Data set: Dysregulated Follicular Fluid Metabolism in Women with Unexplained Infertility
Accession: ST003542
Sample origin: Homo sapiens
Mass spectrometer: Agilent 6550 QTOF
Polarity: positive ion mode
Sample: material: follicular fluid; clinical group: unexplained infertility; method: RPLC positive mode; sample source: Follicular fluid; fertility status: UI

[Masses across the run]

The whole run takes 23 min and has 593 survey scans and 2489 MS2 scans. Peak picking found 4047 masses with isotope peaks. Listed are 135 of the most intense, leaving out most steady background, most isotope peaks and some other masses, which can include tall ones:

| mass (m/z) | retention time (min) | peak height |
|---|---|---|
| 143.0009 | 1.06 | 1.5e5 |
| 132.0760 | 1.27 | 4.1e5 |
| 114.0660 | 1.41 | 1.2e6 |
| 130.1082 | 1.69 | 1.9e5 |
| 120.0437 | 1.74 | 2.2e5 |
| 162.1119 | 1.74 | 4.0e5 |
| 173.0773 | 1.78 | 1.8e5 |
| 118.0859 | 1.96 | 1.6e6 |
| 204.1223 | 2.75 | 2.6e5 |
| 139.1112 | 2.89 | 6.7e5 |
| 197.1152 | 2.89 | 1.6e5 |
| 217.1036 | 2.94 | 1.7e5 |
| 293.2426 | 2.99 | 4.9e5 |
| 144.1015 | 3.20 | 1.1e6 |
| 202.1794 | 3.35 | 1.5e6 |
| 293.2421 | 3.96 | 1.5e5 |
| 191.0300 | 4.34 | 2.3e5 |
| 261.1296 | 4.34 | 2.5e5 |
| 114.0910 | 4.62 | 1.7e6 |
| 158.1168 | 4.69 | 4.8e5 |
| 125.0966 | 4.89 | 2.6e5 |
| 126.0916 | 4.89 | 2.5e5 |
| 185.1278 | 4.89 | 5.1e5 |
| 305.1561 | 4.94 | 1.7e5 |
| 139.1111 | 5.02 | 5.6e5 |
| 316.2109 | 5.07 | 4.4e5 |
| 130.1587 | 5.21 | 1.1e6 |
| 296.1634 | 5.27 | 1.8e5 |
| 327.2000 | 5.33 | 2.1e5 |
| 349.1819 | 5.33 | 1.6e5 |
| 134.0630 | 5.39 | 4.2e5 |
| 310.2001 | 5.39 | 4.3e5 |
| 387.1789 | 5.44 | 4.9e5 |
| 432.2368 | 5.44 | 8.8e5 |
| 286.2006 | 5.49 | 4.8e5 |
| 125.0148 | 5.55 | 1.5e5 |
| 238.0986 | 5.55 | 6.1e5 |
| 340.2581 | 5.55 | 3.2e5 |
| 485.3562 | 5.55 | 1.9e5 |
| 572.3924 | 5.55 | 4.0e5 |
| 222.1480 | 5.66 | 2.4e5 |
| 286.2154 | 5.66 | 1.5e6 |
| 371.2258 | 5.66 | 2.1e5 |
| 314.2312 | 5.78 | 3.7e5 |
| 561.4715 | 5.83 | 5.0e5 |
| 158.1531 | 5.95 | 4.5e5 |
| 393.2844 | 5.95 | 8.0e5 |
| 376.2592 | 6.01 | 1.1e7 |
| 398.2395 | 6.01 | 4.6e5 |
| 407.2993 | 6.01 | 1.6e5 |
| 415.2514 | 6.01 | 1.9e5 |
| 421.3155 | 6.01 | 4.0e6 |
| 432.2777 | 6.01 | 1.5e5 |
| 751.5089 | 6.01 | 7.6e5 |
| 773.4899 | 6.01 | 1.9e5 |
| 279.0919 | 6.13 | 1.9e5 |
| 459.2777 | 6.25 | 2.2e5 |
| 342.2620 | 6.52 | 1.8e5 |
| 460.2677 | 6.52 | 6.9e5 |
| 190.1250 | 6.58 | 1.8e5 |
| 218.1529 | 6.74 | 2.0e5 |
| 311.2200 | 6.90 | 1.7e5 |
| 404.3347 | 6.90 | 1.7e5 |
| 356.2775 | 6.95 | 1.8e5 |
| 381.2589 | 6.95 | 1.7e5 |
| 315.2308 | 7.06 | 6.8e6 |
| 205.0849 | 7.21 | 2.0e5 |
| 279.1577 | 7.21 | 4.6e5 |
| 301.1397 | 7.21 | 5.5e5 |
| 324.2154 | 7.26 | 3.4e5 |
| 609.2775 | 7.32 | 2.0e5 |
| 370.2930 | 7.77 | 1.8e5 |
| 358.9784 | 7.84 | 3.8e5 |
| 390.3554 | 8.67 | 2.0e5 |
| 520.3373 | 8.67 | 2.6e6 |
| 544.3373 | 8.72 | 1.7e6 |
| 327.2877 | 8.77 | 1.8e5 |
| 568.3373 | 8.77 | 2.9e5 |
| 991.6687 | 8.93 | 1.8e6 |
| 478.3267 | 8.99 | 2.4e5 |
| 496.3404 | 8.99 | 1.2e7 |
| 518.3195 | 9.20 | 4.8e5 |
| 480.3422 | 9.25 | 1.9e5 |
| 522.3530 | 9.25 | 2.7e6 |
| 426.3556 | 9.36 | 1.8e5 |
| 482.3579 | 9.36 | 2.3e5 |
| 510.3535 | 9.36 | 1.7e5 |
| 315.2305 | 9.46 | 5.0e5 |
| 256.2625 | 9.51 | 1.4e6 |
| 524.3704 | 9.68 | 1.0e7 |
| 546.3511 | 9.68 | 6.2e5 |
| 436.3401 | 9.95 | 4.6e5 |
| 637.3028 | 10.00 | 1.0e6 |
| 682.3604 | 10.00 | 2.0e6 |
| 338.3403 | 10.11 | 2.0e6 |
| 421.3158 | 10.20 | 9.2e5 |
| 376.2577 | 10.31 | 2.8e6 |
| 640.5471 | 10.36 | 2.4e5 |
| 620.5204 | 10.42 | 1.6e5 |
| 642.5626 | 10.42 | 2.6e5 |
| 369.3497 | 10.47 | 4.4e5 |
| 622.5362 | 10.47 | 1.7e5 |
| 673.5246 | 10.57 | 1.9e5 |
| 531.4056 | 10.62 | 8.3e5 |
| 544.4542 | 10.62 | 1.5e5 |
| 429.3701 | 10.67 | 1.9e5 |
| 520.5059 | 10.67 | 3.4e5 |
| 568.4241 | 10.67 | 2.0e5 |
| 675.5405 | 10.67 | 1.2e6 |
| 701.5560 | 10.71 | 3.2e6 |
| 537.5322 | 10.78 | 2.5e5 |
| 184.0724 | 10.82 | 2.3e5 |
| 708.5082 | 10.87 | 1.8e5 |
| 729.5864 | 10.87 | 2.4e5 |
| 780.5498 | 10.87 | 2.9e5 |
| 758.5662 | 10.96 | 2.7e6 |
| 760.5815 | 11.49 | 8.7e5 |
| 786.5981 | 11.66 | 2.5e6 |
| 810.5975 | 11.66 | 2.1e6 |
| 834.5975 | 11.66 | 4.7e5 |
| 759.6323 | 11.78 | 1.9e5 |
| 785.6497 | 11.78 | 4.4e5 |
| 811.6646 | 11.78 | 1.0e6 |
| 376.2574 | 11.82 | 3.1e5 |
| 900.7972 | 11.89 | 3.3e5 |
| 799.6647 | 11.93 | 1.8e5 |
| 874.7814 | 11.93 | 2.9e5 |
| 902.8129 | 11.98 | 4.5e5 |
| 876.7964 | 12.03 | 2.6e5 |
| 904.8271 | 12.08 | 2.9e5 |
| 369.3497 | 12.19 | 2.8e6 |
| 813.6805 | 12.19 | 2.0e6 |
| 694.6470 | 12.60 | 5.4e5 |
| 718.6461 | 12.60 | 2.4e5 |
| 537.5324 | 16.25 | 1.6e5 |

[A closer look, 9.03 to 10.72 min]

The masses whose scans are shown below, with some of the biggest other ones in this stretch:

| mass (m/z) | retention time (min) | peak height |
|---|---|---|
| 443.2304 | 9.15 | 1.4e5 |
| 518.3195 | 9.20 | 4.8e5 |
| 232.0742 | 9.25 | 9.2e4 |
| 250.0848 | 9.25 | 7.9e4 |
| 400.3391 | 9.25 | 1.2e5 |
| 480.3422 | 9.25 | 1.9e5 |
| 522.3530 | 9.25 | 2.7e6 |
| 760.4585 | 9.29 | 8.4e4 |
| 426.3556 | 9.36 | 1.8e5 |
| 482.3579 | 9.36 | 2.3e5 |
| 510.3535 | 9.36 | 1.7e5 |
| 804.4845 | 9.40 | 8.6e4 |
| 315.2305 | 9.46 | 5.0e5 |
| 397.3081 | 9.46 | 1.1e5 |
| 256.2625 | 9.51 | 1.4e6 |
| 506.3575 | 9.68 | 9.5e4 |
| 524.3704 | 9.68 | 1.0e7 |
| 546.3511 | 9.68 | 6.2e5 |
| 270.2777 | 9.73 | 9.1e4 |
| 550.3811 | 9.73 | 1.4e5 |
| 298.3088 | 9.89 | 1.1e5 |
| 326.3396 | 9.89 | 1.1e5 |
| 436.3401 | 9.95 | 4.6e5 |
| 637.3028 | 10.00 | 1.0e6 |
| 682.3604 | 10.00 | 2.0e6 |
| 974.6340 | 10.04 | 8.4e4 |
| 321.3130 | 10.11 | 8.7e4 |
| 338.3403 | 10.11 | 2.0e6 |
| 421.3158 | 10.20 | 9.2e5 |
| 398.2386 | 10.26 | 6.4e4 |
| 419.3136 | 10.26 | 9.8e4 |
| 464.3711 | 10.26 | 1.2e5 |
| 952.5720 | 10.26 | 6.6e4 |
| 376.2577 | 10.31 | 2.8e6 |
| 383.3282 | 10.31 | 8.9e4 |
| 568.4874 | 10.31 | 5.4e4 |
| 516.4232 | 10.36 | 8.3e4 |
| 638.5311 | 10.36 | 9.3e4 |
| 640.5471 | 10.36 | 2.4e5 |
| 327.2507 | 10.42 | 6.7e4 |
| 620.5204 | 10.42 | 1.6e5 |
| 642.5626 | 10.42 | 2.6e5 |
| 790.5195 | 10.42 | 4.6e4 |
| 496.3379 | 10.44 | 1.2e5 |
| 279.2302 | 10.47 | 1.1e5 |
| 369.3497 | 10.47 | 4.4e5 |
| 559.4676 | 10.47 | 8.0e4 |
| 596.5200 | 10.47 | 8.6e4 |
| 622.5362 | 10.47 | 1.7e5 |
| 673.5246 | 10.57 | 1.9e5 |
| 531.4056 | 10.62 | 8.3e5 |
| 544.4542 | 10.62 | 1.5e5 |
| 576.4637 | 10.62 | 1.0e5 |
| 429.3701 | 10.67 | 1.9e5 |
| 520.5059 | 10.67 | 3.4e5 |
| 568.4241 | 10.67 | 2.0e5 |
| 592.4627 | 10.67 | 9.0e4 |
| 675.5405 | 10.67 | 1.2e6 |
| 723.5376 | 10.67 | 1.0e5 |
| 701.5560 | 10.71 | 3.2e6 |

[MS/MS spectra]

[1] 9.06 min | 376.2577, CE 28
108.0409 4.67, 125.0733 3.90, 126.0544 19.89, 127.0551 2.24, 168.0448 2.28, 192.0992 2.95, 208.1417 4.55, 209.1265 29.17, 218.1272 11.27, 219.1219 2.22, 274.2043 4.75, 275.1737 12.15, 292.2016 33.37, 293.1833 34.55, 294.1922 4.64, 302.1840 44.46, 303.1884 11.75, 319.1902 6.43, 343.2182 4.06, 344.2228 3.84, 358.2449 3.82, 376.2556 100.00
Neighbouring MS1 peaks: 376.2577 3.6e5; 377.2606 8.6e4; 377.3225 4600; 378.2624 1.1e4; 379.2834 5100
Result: C21H34N3O3+; most likely C21H33N3O3 as [M+H]+. No structure assigned. Likely class: Benzene and substituted derivatives.
Possible structures for C21H33N3O3 [M+H]+ (probability):
- CC(C)(C)C(=O)Nc1cc(NC(=O)C(C)(C)C)cc(NC(=O)C(C)(C)C)c1, p=62%
- other, p=38%
Assigned peaks:
- 376.2556 precursor
- 302.1840 C17H24N3O2+
- 294.1922 C16H26N2O3+•
- 293.1833 C16H25N2O3+
- 275.1737 C16H23N2O2+
- 218.1272 C12H16N3O+
- 209.1265 C11H17N2O2+
- 126.0544 C6H8NO2+

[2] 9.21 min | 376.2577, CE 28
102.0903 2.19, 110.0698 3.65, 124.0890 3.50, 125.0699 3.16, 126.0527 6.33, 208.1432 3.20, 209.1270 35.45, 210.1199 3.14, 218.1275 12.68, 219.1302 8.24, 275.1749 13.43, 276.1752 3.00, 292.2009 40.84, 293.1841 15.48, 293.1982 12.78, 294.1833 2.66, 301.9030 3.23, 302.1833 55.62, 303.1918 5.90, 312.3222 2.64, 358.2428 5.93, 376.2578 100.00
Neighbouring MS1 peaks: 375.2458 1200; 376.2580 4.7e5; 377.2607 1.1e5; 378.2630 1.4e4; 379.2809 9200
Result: C21H34N3O3+; most likely C21H33N3O3 as [M+H]+. No structure assigned. Likely class: Benzene and substituted derivatives.
Possible structures for C21H33N3O3 [M+H]+ (probability):
- CC(C)(C)C(=O)Nc1cc(NC(=O)C(C)(C)C)cc(NC(=O)C(C)(C)C)c1, p=62%
- other, p=38%
Assigned peaks:
- 376.2578 precursor
- 303.1918 C17H25N3O2+•
- 302.1833 C17H24N3O2+
- 294.1833 C20H24NO+
- 293.1982 C20H25N2+
- 293.1841 C16H25N2O3+
- 292.2009 C16H26N3O2+
- 275.1749 C16H23N2O2+
- 218.1275 C12H16N3O+
- 209.1270 C11H17N2O2+
- 208.1432 C11H18N3O+
- 125.0699 C6H9N2O+
- 110.0698 C5H8N3+

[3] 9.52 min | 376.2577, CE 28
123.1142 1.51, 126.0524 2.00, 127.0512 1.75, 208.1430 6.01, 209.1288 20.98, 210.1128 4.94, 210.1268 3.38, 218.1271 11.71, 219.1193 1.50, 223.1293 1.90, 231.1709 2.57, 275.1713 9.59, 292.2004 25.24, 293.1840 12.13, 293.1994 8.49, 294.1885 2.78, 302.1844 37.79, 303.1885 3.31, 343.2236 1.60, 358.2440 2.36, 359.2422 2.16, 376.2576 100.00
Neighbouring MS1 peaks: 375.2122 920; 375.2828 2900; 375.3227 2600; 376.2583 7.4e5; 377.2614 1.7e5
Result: Tentatively CC(C)(C)C(=O)Nc1cc(NC(=O)C(C)(C)C)cc(NC(=O)C(C)(C)C)c1 (C21H33N3O3, [M+H]+). Likely class: Benzene and substituted derivatives.
Possible structures for C21H33N3O3 [M+H]+ (probability):
- CC(C)(C)C(=O)Nc1cc(NC(=O)C(C)(C)C)cc(NC(=O)C(C)(C)C)c1, p=51%
- other, p=49%
Assigned peaks:
- 376.2576 precursor
- 302.1844 C17H24N3O2+
- 293.1994 C20H25N2+
- 293.1840 C16H25N2O3+
- 292.2004 C16H26N3O2+
- 218.1271 C12H16N3O+
- 208.1430 C11H18N3O+

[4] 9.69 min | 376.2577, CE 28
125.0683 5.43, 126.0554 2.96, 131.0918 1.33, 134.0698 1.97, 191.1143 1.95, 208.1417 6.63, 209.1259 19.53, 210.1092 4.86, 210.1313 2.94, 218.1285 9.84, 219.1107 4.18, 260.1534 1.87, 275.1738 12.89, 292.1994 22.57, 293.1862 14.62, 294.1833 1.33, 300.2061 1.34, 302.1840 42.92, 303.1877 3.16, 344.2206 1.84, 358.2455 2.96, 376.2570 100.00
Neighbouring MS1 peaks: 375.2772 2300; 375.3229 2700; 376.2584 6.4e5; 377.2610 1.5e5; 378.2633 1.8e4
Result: Tentatively CC(C)(C)C(=O)Nc1cc(NC(=O)C(C)(C)C)cc(NC(=O)C(C)(C)C)c1 (C21H33N3O3, [M+H]+). Likely class: Benzene and substituted derivatives.
Possible structures for C21H33N3O3 [M+H]+ (probability):
- CC(C)(C)C(=O)Nc1cc(NC(=O)C(C)(C)C)cc(NC(=O)C(C)(C)C)c1, p=51%
- other, p=49%
Assigned peaks:
- 376.2570 precursor
- 358.2455 C21H32N3O2+
- 302.1840 C17H24N3O2+
- 293.1862 C19H23N3+•
- 292.1994 C16H26N3O2+
- 275.1738 C16H23N2O2+
- 219.1107 C12H15N2O2+
- 134.0698 C7H8N3+

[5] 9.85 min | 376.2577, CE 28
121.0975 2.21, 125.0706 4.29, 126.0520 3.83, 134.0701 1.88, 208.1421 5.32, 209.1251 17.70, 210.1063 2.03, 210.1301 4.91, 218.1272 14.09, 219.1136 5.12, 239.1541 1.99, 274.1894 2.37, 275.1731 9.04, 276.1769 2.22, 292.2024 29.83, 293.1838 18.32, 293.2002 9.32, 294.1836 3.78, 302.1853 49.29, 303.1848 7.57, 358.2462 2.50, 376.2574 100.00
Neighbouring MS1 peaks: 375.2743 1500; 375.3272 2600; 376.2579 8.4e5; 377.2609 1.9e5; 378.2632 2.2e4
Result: The ion is C21H34N3O3+. Likely class: Benzene and substituted derivatives.
Assigned peaks:
- 376.2574 precursor
- 358.2462 C21H32N3O2+
- 302.1853 C17H24N3O2+
- 294.1836 C20H24NO+
- 293.2002 C20H25N2+
- 293.1838 C16H25N2O3+
- 292.2024 C18H28O3+•
- 275.1731 C16H23N2O2+
- 274.1894 C16H24N3O+
- 218.1272 C12H16N3O+
- 125.0706 C6H9N2O+

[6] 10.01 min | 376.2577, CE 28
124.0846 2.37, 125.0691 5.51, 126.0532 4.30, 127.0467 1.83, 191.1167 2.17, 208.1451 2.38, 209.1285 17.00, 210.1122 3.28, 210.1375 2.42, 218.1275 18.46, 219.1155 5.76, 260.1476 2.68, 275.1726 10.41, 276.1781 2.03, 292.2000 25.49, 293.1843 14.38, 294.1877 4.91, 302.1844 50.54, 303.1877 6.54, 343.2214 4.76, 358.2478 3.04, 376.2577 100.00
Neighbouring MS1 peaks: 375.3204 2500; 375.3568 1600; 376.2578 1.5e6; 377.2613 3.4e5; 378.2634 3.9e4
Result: Tentatively CC(C)(C)C(=O)Nc1cc(NC(=O)C(C)(C)C)cc(NC(=O)C(C)(C)C)c1 (C21H33N3O3, [M+H]+). Likely class: Benzene and substituted derivatives.
Possible structures for C21H33N3O3 [M+H]+ (probability):
- CC(C)(C)C(=O)Nc1cc(NC(=O)C(C)(C)C)cc(NC(=O)C(C)(C)C)c1, p=51%
- other, p=49%
Assigned peaks:
- 376.2577 precursor
- 358.2478 C21H32N3O2+
- 302.1844 C17H24N3O2+
- 293.1843 C16H25N2O3+
- 292.2000 C16H26N3O2+
- 275.1726 C16H23N2O2+
- 218.1275 C12H16N3O+
- 210.1122 C11H16NO3+
- 191.1167 C11H15N2O+
- 126.0532 C6H8NO2+

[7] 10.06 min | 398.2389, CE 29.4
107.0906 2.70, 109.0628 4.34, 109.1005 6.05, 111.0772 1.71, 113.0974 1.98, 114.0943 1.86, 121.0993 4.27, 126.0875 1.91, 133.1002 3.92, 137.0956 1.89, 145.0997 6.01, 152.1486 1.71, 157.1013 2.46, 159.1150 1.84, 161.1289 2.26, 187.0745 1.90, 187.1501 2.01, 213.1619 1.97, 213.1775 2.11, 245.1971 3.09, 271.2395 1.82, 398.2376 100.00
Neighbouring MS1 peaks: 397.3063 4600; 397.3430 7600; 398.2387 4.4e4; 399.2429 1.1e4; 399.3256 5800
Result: This mass peaks at the same time as that of scan 3, and the two masses fit one molecule, C21H33N3O3, as [M+H]+ there and [M+Na]+ here. Tentatively CC(C)(C)C(=O)Nc1cc(NC(=O)C(C)(C)C)cc(NC(=O)C(C)(C)C)c1 (C21H33N3O3, [M+Na]+). Likely class: Benzene and substituted derivatives. This ion alone may not settle the call.
Assigned peaks:
- 398.2376 precursor
- 271.2395 C20H31+
- 245.1971 C14H26N2Na+
- 213.1619 C16H21+
- 187.0745 C12H11O2+
- 159.1150 C12H15+
- 145.0997 C11H13+
- 137.0956 C9H13O+
- 133.1002 C10H13+
- 126.0875 C5H13NNaO+
- 111.0772 C5H12NaO+
- 109.1005 C8H13+
- 109.0628 C5H7N3+•

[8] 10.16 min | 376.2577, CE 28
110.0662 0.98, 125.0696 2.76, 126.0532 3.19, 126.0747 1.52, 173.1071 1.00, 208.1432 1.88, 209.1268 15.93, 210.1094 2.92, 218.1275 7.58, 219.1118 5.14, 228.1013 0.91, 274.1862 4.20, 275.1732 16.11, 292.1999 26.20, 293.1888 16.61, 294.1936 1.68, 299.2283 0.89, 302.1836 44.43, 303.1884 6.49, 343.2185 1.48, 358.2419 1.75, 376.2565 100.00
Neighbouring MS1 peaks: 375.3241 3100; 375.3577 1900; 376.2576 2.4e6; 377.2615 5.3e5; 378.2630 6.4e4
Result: Tentatively CC(C)(C)C(=O)Nc1cc(NC(=O)C(C)(C)C)cc(NC(=O)C(C)(C)C)c1 (C21H33N3O3, [M+H]+). Likely class: Benzene and substituted derivatives.
Possible structures for C21H33N3O3 [M+H]+ (probability):
- CC(C)(C)C(=O)Nc1cc(NC(=O)C(C)(C)C)cc(NC(=O)C(C)(C)C)c1, p=52%
- other, p=48%
Assigned peaks:
- 376.2565 precursor
- 302.1836 C17H24N3O2+
- 292.1999 C16H26N3O2+
- 275.1732 C16H23N2O2+
- 219.1118 C12H15N2O2+
- 218.1275 C12H16N3O+
- 209.1268 C11H17N2O2+
- 208.1432 C11H18N3O+
- 126.0532 C6H8NO2+
- 125.0696 C6H9N2O+

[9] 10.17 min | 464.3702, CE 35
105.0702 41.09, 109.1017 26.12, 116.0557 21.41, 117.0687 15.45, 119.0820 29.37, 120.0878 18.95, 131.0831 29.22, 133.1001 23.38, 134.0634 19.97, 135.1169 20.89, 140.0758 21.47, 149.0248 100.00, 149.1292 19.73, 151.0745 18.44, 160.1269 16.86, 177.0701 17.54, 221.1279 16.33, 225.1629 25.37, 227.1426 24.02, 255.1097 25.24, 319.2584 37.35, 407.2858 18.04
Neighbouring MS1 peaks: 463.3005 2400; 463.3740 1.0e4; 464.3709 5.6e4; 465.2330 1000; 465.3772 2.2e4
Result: Ion formula probably C28H50NO4+. This scan alone may not settle the call.

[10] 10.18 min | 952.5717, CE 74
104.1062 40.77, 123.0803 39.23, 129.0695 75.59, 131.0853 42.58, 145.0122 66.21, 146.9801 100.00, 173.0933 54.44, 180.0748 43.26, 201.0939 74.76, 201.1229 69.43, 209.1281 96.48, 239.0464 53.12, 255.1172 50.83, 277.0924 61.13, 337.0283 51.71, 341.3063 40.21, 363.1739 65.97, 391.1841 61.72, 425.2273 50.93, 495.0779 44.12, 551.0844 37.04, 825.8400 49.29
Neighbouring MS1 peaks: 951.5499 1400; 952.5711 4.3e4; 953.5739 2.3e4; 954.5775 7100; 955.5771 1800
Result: By mass alone: 131.0853 C10H11+, 129.0695 C10H9+, 123.0803 C8H11O+, 104.1062 C5H14NO+. Possible markers: 104.1062 (choline).

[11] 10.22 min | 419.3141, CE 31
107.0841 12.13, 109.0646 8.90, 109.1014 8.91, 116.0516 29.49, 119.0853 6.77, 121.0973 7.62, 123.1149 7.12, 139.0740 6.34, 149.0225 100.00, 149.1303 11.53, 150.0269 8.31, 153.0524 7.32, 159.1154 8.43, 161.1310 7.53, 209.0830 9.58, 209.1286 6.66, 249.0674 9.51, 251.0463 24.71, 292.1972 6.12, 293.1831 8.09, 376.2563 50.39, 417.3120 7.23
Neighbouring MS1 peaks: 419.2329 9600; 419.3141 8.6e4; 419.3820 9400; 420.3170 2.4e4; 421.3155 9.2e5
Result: The ion is C26H43O4+. This scan alone may not settle the call. Some main peaks are unassigned, so the spectrum may be mixed.

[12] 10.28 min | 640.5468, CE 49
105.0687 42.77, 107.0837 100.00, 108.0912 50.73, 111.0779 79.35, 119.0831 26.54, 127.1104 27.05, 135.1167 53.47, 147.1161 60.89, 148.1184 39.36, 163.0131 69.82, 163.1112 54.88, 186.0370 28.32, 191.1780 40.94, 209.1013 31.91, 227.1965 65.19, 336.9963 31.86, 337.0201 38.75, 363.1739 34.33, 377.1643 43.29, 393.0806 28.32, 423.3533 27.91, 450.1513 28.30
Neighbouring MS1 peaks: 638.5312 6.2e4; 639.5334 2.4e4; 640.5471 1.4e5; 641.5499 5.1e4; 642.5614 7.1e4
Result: Ion formula probably C38H74NO6+. Some main peaks are unassigned, so the spectrum may be mixed.

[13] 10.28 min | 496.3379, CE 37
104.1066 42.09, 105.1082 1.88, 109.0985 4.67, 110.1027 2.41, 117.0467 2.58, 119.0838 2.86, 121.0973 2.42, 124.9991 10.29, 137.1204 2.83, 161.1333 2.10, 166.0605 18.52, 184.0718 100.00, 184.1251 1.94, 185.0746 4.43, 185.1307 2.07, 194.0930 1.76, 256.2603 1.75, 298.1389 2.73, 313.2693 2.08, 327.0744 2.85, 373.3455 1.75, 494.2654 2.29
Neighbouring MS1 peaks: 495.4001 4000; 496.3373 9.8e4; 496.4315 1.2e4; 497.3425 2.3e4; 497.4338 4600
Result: [M+H]+ of LPC 16:0, C24H50NO7P (rule-based lipid annotation). Branching and the place of the chain on the backbone are not determined.
Assigned peaks:
- 184.0718 C5H15NO4P+
- 166.0605 C9H10O3+•
- 124.9991 C2H6O4P+
- 104.1066 C5H14NO+

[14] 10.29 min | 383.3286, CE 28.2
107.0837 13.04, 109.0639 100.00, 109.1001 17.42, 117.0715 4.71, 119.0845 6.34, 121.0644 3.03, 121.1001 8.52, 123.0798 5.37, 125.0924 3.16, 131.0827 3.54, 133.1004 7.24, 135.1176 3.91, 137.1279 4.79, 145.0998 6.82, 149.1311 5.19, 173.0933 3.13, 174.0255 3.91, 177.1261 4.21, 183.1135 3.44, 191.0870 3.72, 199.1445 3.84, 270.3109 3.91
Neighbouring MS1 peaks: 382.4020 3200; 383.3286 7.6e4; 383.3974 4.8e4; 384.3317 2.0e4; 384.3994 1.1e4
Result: Ion formula probably C27H43O+. Likely class: Steroids and steroid derivatives.
Assigned peaks:
- 177.1261 C12H17O+
- 149.1311 C11H17+
- 145.0998 C11H13+
- 133.1004 C10H13+
- 123.0798 C8H11O+
- 121.1001 C9H13+
- 119.0845 C9H11+
- 109.1001 C8H13+
- 109.0639 C7H9O+

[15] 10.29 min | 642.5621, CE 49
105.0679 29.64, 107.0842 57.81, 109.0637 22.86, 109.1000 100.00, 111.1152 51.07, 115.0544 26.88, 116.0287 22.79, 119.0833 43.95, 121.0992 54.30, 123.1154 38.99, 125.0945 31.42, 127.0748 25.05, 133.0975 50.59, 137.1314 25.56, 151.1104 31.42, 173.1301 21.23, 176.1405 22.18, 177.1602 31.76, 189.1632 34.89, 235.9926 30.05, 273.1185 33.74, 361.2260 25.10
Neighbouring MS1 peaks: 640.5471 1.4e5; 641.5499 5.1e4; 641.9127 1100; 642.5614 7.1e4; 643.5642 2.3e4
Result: Ion formula probably C38H76NO6+. This scan alone may not settle the call.

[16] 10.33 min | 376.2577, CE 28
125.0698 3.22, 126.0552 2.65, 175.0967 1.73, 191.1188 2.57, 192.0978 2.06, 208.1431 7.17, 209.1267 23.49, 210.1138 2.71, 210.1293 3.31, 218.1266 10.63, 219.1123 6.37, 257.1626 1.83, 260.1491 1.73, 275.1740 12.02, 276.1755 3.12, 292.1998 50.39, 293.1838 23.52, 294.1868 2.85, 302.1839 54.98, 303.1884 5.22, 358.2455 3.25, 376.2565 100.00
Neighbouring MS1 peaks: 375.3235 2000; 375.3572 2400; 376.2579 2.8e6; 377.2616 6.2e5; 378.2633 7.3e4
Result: Tentatively CC(C)(C)C(=O)Nc1cc(NC(=O)C(C)(C)C)cc(NC(=O)C(C)(C)C)c1 (C21H33N3O3, [M+H]+). Likely class: Benzene and substituted derivatives.
Possible structures for C21H33N3O3 [M+H]+ (probability):
- CC(C)(C)C(=O)Nc1cc(NC(=O)C(C)(C)C)cc(NC(=O)C(C)(C)C)c1, p=52%
- other, p=48%
Assigned peaks:
- 376.2565 precursor
- 358.2455 C21H32N3O2+
- 302.1839 C17H24N3O2+
- 293.1838 C16H25N2O3+
- 292.1998 C16H26N3O2+
- 275.1740 C16H23N2O2+
- 219.1123 C12H15N2O2+
- 218.1266 C12H16N3O+
- 209.1267 C11H17N2O2+
- 208.1431 C11H18N3O+
- 126.0552 C6H8NO2+
- 125.0698 C6H9N2O+

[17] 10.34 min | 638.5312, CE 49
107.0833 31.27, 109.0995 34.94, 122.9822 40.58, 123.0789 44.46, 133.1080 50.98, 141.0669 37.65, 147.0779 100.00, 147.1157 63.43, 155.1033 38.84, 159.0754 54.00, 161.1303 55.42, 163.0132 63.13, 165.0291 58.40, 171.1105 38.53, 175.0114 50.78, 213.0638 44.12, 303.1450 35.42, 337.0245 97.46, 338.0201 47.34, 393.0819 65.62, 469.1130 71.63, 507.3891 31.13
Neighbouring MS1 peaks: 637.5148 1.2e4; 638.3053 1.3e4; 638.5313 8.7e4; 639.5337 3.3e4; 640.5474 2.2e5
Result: By mass alone: 159.0754 C6H11N2O3+, 147.1157 C11H15+.

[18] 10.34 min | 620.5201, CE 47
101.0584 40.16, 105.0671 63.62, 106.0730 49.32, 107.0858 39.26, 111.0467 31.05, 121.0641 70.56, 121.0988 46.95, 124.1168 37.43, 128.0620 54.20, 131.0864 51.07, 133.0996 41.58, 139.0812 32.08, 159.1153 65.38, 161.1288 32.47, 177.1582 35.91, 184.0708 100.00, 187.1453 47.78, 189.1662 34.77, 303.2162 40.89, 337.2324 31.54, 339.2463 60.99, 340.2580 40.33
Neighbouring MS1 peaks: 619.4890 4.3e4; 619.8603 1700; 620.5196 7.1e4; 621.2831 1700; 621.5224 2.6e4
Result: By mass alone: 159.1153 C12H15+, 121.0641 C8H9O+.

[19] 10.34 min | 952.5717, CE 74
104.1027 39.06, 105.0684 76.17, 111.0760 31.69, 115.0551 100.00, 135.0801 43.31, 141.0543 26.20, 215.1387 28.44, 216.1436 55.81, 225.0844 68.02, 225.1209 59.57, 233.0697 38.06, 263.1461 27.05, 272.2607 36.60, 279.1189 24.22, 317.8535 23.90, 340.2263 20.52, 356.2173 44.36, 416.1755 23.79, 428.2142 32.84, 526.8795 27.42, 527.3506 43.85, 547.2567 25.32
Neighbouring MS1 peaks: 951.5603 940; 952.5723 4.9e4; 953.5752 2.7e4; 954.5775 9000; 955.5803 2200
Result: By mass alone: 141.0543 C7H9O3+, 135.0801 C9H11O+.

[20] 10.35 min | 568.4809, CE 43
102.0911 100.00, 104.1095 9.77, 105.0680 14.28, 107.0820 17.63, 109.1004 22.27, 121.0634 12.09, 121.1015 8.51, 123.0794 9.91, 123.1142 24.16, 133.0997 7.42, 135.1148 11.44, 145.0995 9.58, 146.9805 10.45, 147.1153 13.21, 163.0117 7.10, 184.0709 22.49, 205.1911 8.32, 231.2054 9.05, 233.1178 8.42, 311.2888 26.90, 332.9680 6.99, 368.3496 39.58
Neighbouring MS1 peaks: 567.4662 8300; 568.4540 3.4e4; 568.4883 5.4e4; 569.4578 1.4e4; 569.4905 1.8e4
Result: By mass alone: 147.1153 C11H15+, 133.0997 C10H13+, 109.1004 C8H13+, 102.0911 C5H12NO+.

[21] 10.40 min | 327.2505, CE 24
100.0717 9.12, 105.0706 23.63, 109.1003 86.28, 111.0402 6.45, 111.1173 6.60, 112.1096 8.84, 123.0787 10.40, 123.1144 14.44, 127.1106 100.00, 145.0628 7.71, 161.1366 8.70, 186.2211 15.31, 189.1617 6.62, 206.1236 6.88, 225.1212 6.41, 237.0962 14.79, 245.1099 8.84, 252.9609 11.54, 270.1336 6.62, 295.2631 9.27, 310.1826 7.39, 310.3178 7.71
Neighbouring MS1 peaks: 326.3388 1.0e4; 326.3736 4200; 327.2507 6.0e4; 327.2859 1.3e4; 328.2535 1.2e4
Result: By mass alone: 109.1003 C8H13+. Candidate ion formulas, none certain: C19H35O4+, score 0.15.

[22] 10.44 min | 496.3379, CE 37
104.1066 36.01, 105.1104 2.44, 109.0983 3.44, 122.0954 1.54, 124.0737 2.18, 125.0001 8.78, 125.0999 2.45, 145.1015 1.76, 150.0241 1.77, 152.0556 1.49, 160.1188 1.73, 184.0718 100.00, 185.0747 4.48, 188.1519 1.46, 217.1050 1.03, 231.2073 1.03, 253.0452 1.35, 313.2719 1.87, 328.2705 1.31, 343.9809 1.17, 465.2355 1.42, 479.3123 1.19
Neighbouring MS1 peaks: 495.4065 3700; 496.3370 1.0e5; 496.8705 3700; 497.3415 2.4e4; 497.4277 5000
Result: LPC 16:0, C24H50NO7P, [M+H]+; lysophosphatidylcholine by its class-specific fragments. The spectrum gives chain length, not branching or attachment site.
Assigned peaks:
- 184.0718 C5H15NO4P+
- 104.1066 C5H14NO+

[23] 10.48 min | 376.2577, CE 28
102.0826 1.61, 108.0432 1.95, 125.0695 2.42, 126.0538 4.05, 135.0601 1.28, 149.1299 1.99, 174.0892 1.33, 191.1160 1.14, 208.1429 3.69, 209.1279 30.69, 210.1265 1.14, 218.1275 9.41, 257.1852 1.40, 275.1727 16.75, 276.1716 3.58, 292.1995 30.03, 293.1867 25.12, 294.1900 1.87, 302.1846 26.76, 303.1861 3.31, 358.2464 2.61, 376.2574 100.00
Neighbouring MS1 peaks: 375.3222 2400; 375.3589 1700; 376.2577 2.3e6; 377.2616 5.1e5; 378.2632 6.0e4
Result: The ion is C21H34N3O3+. Likely class: Benzene and substituted derivatives.
Assigned peaks:
- 376.2574 precursor
- 358.2464 C21H32N3O2+
- 302.1846 C17H24N3O2+
- 293.1867 C19H23N3+•
- 292.1995 C16H26N3O2+
- 276.1716 C17H24O3+•
- 275.1727 C16H23N2O2+
- 257.1852 C13H25N2O3+
- 218.1275 C12H16N3O+
- 209.1279 C11H17N2O2+
- 208.1429 C11H18N3O+
- 126.0538 C6H8NO2+
- 125.0695 C6H9N2O+
- 108.0432 C6H6NO+

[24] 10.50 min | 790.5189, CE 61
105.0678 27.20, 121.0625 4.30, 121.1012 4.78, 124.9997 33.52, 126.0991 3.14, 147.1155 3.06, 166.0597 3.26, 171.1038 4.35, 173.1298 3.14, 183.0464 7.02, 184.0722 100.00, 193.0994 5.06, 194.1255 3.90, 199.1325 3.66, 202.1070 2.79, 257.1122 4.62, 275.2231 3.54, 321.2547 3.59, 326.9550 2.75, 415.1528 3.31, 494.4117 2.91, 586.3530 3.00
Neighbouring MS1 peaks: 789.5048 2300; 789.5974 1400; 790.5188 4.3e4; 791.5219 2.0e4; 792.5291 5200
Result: Ion formula probably C41H77NO11P+.
Assigned peaks:
- 257.1122 C9H22O6P+
- 193.0994 C15H13+
- 184.0722 C5H15NO4P+
- 124.9997 C2H6O4P+
- 121.1012 C9H13+

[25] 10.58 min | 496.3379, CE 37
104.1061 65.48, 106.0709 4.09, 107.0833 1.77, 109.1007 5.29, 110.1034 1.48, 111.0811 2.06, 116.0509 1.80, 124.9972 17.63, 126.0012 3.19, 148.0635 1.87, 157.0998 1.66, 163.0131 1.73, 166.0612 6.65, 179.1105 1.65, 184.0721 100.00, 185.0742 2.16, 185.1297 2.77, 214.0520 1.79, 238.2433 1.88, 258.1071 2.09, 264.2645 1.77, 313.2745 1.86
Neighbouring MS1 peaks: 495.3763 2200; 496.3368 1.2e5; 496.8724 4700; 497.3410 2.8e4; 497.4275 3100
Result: lysophosphatidylcholine; LPC 16:0; C24H50NO7P; [M+H]+.
Assigned peaks:
- 184.0721 C5H15NO4P+
- 166.0612 C5H13NO3P+
- 109.1007 C8H13+
- 104.1061 C5H14NO+

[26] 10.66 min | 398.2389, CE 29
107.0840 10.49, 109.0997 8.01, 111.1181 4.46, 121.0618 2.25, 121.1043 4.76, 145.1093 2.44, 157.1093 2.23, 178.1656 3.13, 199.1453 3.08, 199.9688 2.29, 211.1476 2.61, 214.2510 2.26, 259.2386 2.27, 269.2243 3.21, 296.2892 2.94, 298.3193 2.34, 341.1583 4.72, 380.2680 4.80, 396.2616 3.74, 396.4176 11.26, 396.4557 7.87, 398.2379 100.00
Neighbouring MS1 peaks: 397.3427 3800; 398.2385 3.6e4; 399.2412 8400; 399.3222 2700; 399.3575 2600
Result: This mass peaks at the same time as that of scan 3, and the two masses fit one molecule, C21H33N3O3, as [M+H]+ there and [M+Na]+ here. So this ion is probably C21H33N3NaO3+.

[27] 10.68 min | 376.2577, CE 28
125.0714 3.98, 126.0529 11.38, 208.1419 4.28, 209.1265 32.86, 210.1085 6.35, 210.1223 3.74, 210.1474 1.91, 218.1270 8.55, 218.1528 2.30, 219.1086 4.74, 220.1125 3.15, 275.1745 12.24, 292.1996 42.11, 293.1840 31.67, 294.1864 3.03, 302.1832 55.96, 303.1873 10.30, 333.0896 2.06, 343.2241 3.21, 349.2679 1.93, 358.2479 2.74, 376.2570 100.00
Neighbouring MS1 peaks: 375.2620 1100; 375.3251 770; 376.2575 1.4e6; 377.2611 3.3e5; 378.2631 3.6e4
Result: The ion is C21H34N3O3+. Likely class: Benzene and substituted derivatives.
Assigned peaks:
- 376.2570 precursor
- 358.2479 C21H32N3O2+
- 302.1832 C17H24N3O2+
- 293.1840 C16H25N2O3+
- 292.1996 C16H26N3O2+
- 275.1745 C16H23N2O2+
- 218.1528 C14H20NO+
- 218.1270 C12H16N3O+
- 210.1223 C10H16N3O2+
- 209.1265 C11H17N2O2+

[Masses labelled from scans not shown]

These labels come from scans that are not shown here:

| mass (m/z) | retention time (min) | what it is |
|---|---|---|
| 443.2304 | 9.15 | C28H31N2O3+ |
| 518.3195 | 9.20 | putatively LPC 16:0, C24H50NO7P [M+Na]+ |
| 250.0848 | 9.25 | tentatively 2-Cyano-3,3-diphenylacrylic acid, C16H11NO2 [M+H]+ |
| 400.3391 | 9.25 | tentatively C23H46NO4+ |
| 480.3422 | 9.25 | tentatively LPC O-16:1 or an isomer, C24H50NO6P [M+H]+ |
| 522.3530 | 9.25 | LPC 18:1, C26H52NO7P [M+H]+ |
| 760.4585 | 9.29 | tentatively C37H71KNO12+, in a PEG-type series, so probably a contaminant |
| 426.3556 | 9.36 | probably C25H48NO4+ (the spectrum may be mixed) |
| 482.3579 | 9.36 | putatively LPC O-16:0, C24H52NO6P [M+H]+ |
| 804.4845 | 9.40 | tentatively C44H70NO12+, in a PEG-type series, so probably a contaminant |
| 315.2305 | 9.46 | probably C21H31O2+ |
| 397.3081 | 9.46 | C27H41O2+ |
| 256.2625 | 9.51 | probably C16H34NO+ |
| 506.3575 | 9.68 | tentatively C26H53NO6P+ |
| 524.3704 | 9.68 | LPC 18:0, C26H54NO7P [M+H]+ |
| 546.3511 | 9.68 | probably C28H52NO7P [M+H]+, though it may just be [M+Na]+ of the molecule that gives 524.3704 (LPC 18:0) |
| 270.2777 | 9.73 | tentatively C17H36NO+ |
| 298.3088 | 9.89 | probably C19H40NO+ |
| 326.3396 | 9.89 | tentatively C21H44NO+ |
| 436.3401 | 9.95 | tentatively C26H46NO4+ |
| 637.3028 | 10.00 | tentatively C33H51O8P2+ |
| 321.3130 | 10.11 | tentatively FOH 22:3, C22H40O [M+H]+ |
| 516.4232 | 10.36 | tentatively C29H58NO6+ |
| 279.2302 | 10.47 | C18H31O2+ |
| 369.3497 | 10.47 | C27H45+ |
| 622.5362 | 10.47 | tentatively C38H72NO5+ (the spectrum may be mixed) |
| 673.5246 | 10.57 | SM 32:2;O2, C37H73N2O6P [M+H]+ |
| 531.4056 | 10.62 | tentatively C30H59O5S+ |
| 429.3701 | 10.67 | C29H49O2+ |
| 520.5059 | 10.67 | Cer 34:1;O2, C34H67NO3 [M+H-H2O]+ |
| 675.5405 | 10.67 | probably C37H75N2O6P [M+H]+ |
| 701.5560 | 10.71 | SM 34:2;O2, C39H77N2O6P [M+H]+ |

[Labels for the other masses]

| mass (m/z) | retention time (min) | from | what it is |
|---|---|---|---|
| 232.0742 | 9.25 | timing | probably [M+H-H2O]+ of the molecule that gives 250.0848 (tentatively 2-Cyano-3,3-diphenylacrylic acid) |
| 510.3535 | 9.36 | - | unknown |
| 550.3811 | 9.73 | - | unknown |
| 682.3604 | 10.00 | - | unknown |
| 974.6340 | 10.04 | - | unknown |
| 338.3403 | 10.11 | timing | probably [M+NH4]+ of the molecule that gives 321.3130 (tentatively FOH 22:3) |
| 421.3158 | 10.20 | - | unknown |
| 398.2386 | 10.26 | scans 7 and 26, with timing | probably [M+Na]+ of the molecule that gives 376.2577 (C21H33N3O3), usually a lab contaminant |
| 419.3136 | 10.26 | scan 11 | probably C26H43O4+ (the spectrum may be mixed) |
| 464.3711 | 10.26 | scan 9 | tentatively C28H50NO4+ |
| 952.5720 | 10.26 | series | probably an ethoxylated polymer, one of a series 44.026 Da apart in neutral mass |
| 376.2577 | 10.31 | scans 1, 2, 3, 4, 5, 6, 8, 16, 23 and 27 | tentatively CC(C)(C)C(=O)Nc1cc(NC(=O)C(C)(C)C)cc(NC(=O)C(C)(C)C)c1, C21H33N3O3 [M+H]+, usually a lab contaminant |
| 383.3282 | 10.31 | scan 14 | tentatively C27H43O+ |
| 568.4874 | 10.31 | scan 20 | unknown |
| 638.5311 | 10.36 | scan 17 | unknown |
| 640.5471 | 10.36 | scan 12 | tentatively C38H74NO6+ (the spectrum may be mixed) |
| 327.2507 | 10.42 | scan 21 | unknown |
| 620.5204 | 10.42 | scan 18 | unknown |
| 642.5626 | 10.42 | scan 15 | tentatively C38H76NO6+ |
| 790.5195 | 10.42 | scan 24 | tentatively C41H77NO11P+ |
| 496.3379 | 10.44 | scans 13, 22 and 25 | LPC 16:0, C24H50NO7P [M+H]+ |
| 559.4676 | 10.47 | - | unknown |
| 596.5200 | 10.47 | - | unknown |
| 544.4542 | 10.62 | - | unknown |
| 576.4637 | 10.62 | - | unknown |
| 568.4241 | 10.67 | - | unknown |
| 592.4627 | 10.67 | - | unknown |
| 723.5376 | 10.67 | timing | probably [M+Na]+ of the molecule that gives 701.5560 (SM 34:2;O2) |

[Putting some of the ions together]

- At 9.25 min, 2 masses probably come from one molecule, tentatively 2-Cyano-3,3-diphenylacrylic acid (C16H11NO2): 250.0848 [M+H]+ and 232.0742 [M+H-H2O]+.
- At 10.11 min, 2 masses probably come from one molecule, tentatively FOH 22:3 (C22H40O): 321.3130 [M+H]+ and 338.3403 [M+NH4]+.
- At 10.31 min, 2 masses probably come from one molecule, tentatively CC(C)(C)C(=O)Nc1cc(NC(=O)C(C)(C)C)cc(NC(=O)C(C)(C)C)c1 (C21H33N3O3), usually a lab contaminant: 376.2577 [M+H]+ and 398.2386 [M+Na]+.
- At 10.71 min, 2 masses probably come from one molecule, SM 34:2;O2 (C39H77N2O6P): 701.5560 [M+H]+ and 723.5376 [M+Na]+.